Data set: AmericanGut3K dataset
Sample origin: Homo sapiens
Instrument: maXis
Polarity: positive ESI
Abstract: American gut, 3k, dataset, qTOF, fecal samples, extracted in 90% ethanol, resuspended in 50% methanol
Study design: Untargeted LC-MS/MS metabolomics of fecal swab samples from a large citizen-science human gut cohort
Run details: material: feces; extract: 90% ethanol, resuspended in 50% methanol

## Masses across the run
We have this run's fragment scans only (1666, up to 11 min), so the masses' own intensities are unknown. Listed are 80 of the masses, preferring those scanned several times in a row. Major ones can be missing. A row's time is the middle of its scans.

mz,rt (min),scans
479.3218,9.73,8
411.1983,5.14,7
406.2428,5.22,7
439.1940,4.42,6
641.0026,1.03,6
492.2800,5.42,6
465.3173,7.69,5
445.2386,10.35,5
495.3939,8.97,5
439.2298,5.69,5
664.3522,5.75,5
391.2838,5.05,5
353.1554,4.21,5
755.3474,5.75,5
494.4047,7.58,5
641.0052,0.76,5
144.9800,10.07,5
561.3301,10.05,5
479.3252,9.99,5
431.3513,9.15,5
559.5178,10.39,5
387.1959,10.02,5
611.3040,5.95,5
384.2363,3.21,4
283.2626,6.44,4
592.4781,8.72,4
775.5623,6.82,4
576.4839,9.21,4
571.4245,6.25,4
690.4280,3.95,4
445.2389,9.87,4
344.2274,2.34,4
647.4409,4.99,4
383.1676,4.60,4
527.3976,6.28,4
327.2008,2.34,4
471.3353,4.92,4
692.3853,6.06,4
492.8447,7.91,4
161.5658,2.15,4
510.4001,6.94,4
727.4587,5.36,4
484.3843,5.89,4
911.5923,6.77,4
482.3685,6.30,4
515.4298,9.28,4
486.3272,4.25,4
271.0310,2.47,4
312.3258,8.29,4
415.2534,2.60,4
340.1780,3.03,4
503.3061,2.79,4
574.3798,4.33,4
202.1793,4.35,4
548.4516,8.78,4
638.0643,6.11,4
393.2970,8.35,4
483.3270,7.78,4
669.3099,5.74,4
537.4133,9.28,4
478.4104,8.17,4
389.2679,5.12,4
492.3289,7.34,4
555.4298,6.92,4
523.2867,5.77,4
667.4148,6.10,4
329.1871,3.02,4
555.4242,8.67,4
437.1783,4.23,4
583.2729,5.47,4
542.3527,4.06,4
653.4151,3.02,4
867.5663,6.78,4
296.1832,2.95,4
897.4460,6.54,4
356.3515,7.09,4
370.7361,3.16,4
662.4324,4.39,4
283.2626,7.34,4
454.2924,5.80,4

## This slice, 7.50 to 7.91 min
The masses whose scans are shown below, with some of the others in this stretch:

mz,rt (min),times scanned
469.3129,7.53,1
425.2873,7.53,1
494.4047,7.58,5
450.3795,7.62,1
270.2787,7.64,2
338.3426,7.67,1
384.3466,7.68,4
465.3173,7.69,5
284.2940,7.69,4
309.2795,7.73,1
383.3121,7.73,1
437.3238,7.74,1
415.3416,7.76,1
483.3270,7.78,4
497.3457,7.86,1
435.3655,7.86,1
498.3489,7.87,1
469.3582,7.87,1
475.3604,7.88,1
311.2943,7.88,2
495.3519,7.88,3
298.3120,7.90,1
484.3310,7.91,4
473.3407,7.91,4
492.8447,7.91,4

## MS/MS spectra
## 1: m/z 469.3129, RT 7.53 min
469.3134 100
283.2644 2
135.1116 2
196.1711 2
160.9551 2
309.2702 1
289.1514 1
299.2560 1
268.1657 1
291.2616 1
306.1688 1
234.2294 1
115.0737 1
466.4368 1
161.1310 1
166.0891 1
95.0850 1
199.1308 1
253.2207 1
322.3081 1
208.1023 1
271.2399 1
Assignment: Best ion formula, uncertain: C26H45O7+. A better scan would help confirm this.

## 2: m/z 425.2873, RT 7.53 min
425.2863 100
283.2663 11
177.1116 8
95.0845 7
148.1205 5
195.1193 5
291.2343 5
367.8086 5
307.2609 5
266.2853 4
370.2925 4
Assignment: Best ion formula, uncertain: C24H41O6+. A better scan would help confirm this.

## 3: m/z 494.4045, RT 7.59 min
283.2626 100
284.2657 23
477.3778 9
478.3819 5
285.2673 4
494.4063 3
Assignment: The ion is C26H56NO7+. Much of the strong signal is not assigned to this ion.

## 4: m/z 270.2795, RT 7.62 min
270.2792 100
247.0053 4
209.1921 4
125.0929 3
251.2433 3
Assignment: Best ion formula, uncertain: C17H36NO+.

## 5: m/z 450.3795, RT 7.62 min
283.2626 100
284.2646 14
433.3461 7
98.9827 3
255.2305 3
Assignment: The ion is C24H52NO6+. Much of the strong signal is not assigned to this ion.

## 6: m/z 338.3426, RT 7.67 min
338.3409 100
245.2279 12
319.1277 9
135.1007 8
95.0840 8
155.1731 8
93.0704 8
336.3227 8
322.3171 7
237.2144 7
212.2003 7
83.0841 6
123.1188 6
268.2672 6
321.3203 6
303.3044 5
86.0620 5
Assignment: The ion is C22H44NO+. A better scan would help confirm this.

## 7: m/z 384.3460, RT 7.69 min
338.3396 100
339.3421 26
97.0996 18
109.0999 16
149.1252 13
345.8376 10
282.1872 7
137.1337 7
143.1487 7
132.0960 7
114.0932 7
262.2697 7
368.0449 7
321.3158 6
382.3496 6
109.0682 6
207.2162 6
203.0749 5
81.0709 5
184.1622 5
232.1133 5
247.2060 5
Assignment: Likely formula C23H45NO3 ([M+H]+, ion C23H46NO3+).
Assigned peaks: 338.3396 C22H44NO+ loss of CH2O2 | 321.3158 C22H41O+ loss of CH5NO2
Candidates for C23H45NO3 [M+H]+, with the chance of each: 5-(octadecylamino)-5-oxopentanoic acid, CCCCCCCCCCCCCCCCCCNC(=O)CCCC(=O)O (15%) | not listed (85%)

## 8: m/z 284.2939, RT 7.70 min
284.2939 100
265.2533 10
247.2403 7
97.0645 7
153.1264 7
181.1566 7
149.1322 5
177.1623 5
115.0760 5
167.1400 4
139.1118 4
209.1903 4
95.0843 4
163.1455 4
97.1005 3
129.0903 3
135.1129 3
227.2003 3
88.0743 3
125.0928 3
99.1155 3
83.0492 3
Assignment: Best ion formula, uncertain: C18H38NO+.

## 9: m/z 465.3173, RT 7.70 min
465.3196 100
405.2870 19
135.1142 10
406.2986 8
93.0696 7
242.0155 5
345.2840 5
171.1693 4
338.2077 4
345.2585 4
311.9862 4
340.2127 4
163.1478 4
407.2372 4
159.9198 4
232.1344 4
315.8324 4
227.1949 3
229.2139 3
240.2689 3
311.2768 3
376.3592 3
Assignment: Best ion formula, uncertain: C25H46NaO6+. A better scan would help confirm this.

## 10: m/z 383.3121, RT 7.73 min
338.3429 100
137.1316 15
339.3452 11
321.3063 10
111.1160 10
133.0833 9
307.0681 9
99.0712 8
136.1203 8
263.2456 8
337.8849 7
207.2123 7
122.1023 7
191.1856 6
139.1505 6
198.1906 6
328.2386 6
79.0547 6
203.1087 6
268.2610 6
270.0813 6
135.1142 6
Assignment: Best ion formula, uncertain: C21H44NaO4+. Another ion of the same compound would help confirm this. Much of the strong signal is not assigned to this ion.

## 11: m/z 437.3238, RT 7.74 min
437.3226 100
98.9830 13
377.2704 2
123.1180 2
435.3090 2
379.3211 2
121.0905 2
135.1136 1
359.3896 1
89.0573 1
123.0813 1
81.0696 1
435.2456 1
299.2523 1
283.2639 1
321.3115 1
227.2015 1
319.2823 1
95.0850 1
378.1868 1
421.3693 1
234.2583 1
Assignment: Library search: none. No confident formula. Small ions: 95.0850 C7H11+, 81.0696 C6H9+.

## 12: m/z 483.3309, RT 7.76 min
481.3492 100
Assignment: Best ion formula, uncertain: C27H47O7+. Another ion of the same compound would help confirm this. Much of the strong signal is not assigned to this ion.

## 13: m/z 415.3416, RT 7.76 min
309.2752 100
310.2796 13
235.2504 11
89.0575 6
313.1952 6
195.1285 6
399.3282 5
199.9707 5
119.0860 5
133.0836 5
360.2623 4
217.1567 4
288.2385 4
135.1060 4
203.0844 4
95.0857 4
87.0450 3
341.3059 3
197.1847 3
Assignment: The ion is C24H47O5+. A better scan would help confirm this. Much of the strong signal is not assigned to this ion.

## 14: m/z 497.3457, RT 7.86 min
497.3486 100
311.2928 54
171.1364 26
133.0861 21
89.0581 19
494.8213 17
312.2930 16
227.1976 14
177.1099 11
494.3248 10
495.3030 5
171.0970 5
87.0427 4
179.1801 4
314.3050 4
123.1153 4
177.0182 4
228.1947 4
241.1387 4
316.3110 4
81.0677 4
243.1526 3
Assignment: Best ion formula, uncertain: C28H49O7+. A better scan would help confirm this.

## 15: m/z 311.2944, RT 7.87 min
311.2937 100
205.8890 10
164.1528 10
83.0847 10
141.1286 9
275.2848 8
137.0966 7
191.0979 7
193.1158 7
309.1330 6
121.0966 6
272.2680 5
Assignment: Likely formula C20H38O2 ([M+H]+, ion C20H39O2+).

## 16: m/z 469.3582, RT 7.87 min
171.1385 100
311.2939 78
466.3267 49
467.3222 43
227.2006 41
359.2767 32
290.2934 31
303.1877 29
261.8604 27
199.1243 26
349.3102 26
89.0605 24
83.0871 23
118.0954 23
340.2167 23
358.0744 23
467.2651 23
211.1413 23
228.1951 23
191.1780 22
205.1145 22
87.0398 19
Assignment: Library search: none. No confident formula. Small ions: 171.1385 C10H19O2+, 89.0605 C4H9O2+.

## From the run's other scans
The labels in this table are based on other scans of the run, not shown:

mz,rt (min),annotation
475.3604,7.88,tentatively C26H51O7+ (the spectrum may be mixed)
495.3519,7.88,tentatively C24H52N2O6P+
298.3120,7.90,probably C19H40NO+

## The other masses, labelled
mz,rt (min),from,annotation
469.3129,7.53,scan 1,tentatively C26H45O7+
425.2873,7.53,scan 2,tentatively C24H41O6+
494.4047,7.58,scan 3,probably C26H56NO7+ (the spectrum may be mixed)
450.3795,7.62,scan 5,probably C24H52NO6+ (the spectrum may be mixed)
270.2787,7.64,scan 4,tentatively C17H36NO+
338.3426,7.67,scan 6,probably C22H44NO+
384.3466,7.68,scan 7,probably C23H45NO3 [M+H]+
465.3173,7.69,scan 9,tentatively C25H46NaO6+
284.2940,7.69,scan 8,tentatively C18H38NO+
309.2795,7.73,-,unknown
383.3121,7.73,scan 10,tentatively C21H44NaO4+ (the spectrum may be mixed)
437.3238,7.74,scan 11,unknown
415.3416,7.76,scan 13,probably C24H47O5+ (the spectrum may be mixed)
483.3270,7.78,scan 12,tentatively C27H47O7+ (the spectrum may be mixed)
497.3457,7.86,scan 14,tentatively C28H49O7+
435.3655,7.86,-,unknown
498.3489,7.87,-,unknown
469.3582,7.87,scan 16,unknown
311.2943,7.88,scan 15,probably C20H38O2 [M+H]+
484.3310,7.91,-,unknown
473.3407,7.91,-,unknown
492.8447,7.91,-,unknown